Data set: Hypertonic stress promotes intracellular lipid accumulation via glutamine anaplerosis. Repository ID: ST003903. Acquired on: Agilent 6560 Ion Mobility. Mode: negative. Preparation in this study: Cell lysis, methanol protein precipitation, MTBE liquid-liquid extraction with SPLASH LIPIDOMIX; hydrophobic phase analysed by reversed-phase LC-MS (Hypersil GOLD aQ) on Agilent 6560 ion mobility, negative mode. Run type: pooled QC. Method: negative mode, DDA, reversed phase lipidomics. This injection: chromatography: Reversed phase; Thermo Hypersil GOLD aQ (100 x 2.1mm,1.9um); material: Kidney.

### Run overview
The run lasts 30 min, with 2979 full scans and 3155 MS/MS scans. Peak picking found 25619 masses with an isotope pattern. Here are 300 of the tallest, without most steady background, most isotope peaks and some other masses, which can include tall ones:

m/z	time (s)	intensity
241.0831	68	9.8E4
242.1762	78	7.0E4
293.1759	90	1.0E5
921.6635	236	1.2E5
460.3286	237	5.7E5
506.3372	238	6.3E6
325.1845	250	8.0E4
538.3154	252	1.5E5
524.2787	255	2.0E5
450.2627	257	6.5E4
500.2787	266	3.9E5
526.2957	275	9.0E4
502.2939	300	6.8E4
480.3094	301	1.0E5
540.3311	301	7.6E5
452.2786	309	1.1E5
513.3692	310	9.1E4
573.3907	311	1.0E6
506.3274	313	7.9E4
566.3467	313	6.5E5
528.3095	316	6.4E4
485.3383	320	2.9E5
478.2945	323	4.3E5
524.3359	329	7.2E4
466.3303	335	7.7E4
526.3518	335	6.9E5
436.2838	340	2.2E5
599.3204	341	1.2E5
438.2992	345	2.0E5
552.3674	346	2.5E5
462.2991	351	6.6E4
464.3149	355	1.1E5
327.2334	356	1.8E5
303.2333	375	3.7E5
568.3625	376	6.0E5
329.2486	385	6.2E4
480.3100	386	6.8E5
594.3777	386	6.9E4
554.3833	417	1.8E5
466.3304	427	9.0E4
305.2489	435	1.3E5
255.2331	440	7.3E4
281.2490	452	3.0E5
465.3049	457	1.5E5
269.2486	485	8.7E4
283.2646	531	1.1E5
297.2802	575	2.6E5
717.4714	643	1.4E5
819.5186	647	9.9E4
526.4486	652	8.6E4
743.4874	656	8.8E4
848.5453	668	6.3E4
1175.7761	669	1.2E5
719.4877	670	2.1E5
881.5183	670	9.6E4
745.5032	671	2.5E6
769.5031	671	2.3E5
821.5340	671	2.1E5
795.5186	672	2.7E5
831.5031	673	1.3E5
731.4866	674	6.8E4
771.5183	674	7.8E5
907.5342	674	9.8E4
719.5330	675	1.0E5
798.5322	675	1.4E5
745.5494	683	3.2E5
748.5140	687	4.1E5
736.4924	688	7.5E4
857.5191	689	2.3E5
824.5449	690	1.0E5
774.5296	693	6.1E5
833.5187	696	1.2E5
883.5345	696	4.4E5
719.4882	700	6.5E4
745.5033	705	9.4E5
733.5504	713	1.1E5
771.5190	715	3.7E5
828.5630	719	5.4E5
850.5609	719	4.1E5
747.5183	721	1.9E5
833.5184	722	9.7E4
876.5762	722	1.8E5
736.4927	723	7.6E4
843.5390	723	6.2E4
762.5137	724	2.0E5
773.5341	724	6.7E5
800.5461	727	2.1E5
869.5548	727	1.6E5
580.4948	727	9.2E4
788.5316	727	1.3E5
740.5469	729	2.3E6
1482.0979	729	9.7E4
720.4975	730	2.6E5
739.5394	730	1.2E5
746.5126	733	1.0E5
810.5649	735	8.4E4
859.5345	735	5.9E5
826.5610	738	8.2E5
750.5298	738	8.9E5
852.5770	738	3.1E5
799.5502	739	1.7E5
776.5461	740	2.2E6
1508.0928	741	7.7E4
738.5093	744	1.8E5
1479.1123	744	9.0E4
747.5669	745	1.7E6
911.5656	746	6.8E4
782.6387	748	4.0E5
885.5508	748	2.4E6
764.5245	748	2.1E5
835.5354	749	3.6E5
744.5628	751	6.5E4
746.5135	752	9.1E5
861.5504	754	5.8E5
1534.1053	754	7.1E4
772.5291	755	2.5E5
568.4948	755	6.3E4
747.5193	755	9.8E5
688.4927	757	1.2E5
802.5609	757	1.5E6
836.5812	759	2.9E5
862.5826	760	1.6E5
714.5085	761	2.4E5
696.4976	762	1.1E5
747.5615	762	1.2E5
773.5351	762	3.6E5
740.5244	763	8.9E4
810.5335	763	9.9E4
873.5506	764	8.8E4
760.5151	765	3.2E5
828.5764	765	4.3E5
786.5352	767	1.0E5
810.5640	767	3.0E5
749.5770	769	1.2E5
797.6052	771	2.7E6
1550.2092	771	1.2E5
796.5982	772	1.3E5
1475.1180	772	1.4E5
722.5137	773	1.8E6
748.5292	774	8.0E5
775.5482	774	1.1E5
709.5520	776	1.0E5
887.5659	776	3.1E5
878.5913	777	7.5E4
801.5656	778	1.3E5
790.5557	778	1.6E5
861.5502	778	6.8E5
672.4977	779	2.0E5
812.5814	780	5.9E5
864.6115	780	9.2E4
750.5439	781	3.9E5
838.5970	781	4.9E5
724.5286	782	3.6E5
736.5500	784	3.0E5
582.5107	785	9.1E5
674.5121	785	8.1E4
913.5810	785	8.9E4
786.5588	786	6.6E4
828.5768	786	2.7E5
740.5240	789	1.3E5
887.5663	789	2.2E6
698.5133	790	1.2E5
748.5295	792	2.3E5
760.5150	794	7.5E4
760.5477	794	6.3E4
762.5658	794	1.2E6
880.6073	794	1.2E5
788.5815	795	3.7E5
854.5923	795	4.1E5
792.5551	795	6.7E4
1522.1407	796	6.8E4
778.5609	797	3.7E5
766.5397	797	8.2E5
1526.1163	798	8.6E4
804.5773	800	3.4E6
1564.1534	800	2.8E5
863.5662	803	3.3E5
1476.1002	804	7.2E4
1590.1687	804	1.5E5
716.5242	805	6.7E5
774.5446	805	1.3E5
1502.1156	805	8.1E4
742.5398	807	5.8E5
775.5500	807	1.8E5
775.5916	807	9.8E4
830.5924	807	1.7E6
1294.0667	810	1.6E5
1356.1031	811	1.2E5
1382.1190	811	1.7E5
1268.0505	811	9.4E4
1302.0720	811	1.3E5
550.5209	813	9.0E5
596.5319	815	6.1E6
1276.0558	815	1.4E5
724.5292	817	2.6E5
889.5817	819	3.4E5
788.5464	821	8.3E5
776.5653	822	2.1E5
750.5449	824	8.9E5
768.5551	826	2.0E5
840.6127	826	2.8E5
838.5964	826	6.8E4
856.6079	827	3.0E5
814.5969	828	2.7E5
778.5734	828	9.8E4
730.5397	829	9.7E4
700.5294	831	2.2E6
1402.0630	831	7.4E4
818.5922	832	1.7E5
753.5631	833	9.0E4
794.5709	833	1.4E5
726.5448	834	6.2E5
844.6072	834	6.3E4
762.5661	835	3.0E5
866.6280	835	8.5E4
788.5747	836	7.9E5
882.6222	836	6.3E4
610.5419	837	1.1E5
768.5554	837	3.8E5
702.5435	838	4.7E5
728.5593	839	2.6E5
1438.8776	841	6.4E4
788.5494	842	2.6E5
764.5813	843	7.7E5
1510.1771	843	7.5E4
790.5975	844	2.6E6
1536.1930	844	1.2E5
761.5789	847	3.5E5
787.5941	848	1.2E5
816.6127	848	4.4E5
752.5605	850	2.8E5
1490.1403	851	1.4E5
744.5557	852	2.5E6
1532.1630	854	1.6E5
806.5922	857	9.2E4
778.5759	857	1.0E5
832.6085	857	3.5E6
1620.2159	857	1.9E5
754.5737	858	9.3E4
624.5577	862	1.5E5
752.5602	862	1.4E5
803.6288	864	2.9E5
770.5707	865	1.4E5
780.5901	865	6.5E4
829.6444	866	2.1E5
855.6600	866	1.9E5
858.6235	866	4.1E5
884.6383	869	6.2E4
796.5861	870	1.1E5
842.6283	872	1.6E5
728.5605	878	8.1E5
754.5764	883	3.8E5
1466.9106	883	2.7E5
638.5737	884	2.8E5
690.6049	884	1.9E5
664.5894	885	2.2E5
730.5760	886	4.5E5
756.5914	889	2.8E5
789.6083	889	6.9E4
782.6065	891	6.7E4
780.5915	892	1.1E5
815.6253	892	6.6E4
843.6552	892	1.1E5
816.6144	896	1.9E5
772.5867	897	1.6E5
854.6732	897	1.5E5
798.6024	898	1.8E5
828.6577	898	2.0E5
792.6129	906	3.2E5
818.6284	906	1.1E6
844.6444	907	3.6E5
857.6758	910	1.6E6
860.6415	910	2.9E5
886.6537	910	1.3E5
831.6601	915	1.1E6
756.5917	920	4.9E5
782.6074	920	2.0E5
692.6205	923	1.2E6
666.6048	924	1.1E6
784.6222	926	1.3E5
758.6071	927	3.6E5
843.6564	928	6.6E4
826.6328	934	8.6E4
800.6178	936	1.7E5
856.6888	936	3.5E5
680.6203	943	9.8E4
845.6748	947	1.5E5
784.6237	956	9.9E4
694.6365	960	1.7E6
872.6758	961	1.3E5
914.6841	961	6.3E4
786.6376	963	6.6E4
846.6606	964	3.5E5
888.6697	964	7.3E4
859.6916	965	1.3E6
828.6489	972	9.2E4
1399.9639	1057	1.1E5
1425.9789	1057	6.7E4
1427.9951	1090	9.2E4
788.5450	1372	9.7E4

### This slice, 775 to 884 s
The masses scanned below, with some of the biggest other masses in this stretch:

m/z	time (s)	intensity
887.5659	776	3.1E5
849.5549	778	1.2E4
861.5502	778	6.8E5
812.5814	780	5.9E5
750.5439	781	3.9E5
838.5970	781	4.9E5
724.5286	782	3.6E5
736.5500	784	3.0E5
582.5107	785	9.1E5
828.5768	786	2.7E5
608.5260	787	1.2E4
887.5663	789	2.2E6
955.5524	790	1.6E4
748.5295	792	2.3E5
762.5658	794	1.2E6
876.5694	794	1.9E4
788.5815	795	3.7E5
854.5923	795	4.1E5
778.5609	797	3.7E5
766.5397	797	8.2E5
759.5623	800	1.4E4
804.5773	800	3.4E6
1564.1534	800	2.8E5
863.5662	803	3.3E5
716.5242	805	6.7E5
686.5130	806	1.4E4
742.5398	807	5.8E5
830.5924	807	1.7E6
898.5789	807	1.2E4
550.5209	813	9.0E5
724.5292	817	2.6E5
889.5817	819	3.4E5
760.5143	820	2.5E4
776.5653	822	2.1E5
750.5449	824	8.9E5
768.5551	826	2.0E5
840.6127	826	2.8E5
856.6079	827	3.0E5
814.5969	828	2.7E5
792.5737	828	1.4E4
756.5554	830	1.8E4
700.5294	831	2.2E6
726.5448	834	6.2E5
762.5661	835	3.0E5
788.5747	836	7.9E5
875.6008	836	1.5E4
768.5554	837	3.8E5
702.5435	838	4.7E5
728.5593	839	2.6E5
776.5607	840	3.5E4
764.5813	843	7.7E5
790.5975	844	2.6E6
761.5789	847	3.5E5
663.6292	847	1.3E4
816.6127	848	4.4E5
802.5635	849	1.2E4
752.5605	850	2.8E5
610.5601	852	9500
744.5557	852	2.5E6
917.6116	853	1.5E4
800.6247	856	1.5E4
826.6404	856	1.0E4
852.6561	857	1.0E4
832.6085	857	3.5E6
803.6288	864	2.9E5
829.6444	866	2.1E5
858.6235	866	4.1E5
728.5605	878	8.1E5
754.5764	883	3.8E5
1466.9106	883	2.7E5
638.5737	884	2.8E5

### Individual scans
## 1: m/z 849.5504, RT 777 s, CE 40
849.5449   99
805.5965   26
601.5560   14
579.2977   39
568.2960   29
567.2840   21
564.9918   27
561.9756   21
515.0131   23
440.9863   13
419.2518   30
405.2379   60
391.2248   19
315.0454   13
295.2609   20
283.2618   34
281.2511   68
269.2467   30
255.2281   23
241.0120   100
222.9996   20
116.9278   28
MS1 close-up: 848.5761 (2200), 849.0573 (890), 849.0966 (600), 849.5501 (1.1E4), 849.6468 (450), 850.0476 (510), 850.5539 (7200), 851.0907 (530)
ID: Lipid PI 35:1 (C44H83O13P, [M-H]-); chains and positions are not fixed.

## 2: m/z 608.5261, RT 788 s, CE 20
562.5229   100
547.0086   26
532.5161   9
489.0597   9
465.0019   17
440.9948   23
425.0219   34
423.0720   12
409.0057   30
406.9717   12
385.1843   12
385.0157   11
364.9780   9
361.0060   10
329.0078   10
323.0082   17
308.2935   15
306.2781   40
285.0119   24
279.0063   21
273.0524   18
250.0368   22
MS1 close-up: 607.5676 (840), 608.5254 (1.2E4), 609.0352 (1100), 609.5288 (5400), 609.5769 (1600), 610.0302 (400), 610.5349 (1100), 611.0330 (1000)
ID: The ion is C37H70NO5-. Some main peaks are unassigned, so the spectrum may be mixed.

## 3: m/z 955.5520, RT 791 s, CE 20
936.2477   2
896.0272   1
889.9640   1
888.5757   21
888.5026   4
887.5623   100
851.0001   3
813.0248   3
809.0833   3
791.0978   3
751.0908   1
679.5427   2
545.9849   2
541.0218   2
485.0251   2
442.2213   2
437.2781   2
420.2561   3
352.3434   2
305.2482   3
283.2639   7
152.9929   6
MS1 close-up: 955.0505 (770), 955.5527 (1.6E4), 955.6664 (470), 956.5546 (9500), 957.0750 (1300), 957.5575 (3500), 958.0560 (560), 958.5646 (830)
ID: Lipid PI 38:3 (C47H85O13P, [M-H+HCOONa]-); chains and positions are not fixed. Another ion of the same compound would help confirm this.
Fragment ions: 152.9929 CH7NaO5P-; 283.2639 C18H35O2-

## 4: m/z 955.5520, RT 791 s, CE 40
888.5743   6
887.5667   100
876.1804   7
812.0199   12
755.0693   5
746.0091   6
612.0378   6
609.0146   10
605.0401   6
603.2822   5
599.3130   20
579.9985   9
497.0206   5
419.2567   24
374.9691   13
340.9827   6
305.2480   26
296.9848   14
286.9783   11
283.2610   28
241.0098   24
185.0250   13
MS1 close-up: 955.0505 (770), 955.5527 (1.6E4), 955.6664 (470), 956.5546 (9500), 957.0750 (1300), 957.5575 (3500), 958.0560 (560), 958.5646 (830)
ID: The ion is C48H85NaO15P-. Another ion of the same compound would help confirm this.

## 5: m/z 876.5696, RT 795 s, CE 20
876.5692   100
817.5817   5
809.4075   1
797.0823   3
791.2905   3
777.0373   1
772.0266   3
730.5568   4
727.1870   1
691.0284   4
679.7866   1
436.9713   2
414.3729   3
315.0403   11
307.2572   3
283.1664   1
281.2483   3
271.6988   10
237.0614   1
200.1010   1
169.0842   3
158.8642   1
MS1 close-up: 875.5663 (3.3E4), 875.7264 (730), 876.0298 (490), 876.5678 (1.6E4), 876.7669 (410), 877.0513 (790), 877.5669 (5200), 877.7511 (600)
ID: Ion formula probably C46H84O13P-. What was isolated is the M+1 isotope of that ion.

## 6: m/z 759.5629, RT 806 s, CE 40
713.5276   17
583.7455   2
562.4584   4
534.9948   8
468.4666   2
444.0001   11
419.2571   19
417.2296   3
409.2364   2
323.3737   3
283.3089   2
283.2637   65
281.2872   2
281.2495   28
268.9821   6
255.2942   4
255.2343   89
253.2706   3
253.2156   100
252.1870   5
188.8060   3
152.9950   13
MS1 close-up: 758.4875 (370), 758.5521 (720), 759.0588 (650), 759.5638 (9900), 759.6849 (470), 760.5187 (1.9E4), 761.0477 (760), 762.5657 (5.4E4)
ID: Ion formula probably C42H79O11-.

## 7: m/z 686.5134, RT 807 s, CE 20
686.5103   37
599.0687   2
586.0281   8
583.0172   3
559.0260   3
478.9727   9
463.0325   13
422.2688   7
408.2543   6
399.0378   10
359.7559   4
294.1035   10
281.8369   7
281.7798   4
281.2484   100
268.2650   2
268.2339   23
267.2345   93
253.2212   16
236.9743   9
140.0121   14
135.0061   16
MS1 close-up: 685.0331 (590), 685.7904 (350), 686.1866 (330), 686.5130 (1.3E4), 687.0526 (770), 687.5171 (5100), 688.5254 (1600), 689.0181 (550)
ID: The ion is C38H73NO7P-. This scan alone may not settle the call.

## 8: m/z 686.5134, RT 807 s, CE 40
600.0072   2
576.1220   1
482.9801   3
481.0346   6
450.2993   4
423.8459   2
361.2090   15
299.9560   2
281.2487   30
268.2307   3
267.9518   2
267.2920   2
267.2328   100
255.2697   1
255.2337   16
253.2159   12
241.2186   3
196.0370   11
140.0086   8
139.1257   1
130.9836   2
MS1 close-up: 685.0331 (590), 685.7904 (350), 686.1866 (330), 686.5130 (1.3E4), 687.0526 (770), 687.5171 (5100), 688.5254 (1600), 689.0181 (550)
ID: C38H73NO7P-; most likely C38H74NO7P as [M-H]-. No structure assigned.
Fragment ions: 196.0370 C5H11NO5P-; 253.2159 C16H29O2-; 267.2328 C17H31O2-; 281.2487 C18H33O2-

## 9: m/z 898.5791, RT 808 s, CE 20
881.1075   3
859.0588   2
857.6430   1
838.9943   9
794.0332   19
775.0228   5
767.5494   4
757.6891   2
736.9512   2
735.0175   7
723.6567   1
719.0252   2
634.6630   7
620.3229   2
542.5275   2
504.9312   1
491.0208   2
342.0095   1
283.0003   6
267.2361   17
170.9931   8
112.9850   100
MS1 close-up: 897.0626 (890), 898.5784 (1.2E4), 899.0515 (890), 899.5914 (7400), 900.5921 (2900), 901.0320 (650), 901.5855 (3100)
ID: The ion is C46H86NNaO12P-. Another ion of the same compound would help confirm this.
Fragment ions: 112.9850 C2H2NaO4-

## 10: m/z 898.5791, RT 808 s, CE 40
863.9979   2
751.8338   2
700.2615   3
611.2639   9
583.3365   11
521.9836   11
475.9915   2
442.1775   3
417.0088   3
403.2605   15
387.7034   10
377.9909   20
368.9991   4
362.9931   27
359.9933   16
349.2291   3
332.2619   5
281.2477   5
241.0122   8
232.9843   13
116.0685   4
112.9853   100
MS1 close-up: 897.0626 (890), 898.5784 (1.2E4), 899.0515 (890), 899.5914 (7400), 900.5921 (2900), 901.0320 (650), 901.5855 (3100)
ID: The ion is C46H86NNaO12P-. Another ion of the same compound would help confirm this.
Fragment ions: 112.9853 C2H2NaO4-; 281.2477 C18H33O2-; 583.3365 C29H53NaO8P-

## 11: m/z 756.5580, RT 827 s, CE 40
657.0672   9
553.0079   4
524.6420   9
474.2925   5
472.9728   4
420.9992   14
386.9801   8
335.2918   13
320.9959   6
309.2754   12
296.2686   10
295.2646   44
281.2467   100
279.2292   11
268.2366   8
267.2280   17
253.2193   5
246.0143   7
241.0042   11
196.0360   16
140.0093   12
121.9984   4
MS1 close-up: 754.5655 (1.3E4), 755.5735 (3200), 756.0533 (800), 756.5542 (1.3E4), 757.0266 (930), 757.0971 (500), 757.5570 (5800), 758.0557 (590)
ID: phosphatidylethanolamine; PE 18:1_19:1; C42H80NO8P; [M-H]-.
Fragment ions: 281.2467 C18H33O2-

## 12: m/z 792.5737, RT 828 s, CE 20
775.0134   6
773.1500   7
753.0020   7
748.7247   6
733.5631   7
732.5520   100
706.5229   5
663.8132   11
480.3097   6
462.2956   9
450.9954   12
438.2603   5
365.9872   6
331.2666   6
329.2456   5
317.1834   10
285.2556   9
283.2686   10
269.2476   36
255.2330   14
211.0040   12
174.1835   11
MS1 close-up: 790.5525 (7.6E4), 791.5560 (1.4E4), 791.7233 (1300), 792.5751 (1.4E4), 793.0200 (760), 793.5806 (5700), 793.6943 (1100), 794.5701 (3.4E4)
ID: PC 16:0_17:0, C41H82NO8P, [M+HCOO]-; phosphatidylcholine by its class-specific fragments. The spectrum gives chain length, not branching or attachment site.
Fragment ions: 255.2330 C16H31O2-; 269.2476 C17H33O2-; 438.2603 C20H41NO7P-; 480.3097 C23H47NO7P-; 732.5520 C40H79NO8P- (C2H4O2 lost)

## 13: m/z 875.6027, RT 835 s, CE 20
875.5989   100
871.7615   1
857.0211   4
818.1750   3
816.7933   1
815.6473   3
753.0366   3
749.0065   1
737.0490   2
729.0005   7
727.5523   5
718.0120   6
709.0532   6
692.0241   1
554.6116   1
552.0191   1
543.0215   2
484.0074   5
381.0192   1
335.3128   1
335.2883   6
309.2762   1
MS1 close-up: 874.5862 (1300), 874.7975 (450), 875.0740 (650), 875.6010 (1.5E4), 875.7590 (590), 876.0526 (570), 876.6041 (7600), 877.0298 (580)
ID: Ion formula probably C47H88O12P-. This scan alone may not settle the call.

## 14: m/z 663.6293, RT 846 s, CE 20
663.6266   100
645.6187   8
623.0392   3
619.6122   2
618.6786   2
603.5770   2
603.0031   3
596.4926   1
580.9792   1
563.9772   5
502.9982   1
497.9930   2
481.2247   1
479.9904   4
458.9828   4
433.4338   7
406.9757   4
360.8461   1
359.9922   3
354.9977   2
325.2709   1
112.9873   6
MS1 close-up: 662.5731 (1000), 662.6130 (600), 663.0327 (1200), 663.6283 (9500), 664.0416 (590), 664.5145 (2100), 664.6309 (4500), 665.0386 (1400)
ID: Ion formula probably C43H83O4-.

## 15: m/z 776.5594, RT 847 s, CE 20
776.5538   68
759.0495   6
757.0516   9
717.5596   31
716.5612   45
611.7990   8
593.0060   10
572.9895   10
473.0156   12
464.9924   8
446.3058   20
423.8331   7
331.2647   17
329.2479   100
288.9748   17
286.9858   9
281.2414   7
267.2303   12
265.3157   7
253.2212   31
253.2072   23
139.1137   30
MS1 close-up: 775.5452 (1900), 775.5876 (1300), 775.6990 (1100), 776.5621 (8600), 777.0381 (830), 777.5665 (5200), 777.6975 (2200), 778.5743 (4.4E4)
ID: Ion formula probably C45H79NO7P-.

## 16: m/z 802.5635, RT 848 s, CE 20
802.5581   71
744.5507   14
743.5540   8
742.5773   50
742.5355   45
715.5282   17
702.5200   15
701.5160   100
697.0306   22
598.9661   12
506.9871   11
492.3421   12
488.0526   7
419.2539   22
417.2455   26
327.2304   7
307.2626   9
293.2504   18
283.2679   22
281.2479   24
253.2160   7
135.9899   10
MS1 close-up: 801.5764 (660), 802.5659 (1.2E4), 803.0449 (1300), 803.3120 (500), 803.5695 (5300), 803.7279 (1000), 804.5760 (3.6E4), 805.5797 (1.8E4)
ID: Level 3: PC 16:1_18:1 | C42H80NO8P | [M+HCOO]-. Chain lengths come from the fragments; sn-positions and double-bond positions are open.
Fragment ions: 253.2160 C16H29O2-; 281.2479 C18H33O2-; 307.2626 C20H35O2-; 327.2304 C15H36O5P-; 742.5355 C41H77NO8P- (C2H4O2 lost); 744.5507 C41H79NO8P- (C2H2O2 lost); 802.5581 precursor

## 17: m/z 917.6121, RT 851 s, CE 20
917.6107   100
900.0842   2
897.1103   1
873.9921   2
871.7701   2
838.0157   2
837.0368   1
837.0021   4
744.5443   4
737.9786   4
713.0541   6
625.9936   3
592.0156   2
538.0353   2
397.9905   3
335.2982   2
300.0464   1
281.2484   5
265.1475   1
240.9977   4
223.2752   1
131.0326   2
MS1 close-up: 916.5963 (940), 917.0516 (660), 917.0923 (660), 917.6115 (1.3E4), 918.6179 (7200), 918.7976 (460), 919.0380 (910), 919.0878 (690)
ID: Ion formula probably C49H90O13P-.

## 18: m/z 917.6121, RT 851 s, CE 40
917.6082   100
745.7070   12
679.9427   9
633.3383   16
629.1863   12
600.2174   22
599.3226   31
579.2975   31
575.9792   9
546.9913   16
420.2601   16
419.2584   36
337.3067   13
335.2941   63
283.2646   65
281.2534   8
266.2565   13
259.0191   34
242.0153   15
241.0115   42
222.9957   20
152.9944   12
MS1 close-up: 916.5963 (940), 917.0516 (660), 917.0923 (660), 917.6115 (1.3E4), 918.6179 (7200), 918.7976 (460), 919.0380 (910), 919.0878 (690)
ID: phosphatidylinositol; PI 18:0_22:2; C49H91O13P; [M-H]-.
Fragment ions: 152.9944 C3H6O5P-; 241.0115 C6H10O8P-; 335.2941 C22H39O2-; 419.2584 C28H35O3-; 633.3383 C31H54O11P-; 917.6082 precursor

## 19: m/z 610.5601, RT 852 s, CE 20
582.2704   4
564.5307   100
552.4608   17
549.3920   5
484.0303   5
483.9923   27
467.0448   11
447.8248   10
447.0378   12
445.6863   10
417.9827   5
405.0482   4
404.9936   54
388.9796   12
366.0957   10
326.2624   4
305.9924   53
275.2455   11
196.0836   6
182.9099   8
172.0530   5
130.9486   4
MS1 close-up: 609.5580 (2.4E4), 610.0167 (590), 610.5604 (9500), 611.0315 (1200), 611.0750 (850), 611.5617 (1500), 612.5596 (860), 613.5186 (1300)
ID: Ion formula probably C37H73N2O4-. What was isolated is the M+1 isotope of that ion.

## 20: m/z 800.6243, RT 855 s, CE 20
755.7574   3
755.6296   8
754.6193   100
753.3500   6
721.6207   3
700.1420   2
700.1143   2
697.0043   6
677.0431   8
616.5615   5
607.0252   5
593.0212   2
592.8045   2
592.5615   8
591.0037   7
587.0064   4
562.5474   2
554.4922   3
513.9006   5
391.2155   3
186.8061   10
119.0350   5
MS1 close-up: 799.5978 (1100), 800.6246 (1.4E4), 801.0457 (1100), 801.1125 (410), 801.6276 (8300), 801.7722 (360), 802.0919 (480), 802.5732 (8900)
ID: Ion formula probably C45H86NO10-.
Fragment ions: 119.0350 C4H7O4-; 754.6193 C44H84NO8- (CH2O2 lost)

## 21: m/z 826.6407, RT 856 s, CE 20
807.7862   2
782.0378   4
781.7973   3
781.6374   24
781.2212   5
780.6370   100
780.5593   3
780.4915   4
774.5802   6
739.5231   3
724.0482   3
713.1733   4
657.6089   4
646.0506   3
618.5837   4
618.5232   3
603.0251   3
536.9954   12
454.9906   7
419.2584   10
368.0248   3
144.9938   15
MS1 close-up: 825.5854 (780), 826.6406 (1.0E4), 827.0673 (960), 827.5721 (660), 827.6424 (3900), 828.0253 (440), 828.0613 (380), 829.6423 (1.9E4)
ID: Ion formula probably C47H88NO10-.

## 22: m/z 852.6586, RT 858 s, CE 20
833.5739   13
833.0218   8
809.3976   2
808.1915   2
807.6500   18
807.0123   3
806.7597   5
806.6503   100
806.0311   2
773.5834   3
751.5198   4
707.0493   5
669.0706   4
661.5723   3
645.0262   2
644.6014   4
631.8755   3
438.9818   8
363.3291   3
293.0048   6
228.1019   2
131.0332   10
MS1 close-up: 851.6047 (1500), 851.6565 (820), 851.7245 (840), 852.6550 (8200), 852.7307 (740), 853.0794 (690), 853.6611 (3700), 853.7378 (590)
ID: Ion formula probably C49H90NO10-.
Fragment ions: 806.6503 C48H88NO8- (CH2O2 lost)

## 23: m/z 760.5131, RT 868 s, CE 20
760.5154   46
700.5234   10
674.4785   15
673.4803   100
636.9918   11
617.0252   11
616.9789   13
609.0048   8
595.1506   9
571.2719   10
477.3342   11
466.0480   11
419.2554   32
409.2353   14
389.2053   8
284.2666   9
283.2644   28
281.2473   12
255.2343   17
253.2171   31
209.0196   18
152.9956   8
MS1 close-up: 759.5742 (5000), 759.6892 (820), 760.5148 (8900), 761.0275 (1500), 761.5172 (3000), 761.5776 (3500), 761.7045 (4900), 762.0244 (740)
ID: The fragments point to phosphatidylserine: PS 16:1_18:0, C40H76NO10P, [M-H]-. Chain lengths come from the fragments; sn-positions and double-bond positions are open.
Fragment ions: 152.9956 C3H6O5P-; 253.2171 C16H29O2-; 281.2473 C18H33O2-; 283.2644 C18H35O2-; 409.2353 C19H38O7P-; 419.2554 C21H40O6P-; 477.3342 C25H50O6P-; 673.4803 C37H70O8P- (C3H5NO2 lost); 760.5154 precursor

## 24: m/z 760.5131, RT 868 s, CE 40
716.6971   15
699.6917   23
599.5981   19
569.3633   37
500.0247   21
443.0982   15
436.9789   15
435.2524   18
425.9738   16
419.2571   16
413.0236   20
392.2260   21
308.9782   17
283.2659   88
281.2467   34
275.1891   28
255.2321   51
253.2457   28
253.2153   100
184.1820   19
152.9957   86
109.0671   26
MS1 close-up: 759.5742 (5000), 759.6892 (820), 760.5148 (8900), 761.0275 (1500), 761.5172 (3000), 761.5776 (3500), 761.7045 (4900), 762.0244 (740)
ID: The ion is C40H75NO10P-.

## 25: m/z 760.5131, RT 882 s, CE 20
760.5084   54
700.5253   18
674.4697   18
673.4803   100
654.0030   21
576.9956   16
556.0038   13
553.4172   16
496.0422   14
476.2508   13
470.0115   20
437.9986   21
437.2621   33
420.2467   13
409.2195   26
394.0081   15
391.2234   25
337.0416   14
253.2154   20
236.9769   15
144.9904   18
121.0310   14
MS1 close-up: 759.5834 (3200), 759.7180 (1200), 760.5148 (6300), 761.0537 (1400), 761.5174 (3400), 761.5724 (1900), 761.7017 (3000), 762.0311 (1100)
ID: [M-H]- of PS 34:1, C40H76NO10P (rule-based lipid annotation). Sum composition; the individual chains are not resolved.
Fragment ions: 144.9904 CH6O6P-; 391.2234 C19H36O6P-; 673.4803 C37H70O8P- (C3H5NO2 lost); 760.5084 precursor

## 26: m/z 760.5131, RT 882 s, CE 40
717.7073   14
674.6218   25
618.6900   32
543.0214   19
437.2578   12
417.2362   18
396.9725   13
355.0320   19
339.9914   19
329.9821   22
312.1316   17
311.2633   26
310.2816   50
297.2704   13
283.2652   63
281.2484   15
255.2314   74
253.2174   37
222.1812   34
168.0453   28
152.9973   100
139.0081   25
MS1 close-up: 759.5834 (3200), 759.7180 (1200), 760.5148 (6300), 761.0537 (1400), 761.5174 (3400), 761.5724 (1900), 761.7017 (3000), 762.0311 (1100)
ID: The ion is C40H75NO10P-. This scan alone may not settle the call.

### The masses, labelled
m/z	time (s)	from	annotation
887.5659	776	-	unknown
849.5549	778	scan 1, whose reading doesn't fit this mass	unknown
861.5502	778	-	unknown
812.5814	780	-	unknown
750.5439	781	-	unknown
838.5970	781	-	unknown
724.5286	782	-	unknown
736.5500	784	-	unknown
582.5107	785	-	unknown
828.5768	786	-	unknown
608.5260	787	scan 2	probably C37H70NO5- (the spectrum may be mixed)
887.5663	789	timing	probably [M-H]- of the molecule that gives 955.5524 (likely PI 38:3)
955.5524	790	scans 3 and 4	likely PI 38:3, C47H85O13P [M-H+HCOONa]-
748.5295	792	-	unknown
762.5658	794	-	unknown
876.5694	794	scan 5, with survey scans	probably an isotope peak of 875.5668
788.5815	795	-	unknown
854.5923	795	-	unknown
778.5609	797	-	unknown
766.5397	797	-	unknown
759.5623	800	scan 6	tentatively C42H79O11-
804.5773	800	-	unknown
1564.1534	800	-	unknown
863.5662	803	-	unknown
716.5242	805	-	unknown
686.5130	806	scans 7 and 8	probably C38H74NO7P [M-H]-
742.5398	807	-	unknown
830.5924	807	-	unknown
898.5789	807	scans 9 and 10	probably C46H86NNaO12P-
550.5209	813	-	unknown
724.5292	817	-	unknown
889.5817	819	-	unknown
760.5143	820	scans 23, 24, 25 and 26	PS 16:1_18:0, C40H76NO10P [M-H]-
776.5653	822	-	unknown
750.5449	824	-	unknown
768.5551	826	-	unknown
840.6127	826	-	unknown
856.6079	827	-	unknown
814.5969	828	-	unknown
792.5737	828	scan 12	PC 16:0_17:0, C41H82NO8P [M+HCOO]-
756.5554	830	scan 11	PE 18:1_19:1, C42H80NO8P [M-H]-
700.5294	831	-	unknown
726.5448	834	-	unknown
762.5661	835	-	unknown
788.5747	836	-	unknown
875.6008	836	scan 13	tentatively C47H88O12P-
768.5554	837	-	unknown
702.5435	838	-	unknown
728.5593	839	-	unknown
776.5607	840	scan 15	tentatively C45H79NO7P-
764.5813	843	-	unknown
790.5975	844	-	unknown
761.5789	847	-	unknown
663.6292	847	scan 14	tentatively C43H83O4-
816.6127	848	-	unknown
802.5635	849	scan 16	PC 16:1_18:1, C42H80NO8P [M+HCOO]-
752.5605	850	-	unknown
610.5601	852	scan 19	perhaps an isotope peak of C37H73N2O4-
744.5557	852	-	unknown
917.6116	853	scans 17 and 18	PI 18:0_22:2, C49H91O13P [M-H]-
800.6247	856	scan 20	tentatively C45H86NO10-
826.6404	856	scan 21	tentatively C47H88NO10-
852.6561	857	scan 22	tentatively C49H90NO10-
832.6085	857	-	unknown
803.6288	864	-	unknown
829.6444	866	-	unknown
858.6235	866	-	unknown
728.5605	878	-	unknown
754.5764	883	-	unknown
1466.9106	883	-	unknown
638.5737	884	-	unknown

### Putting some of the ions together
- At 790 s, 2 masses probably come from one molecule, likely PI 38:3 (C47H85O13P): 955.5524 [M-H+HCOONa]- and 887.5663 [M-H]-.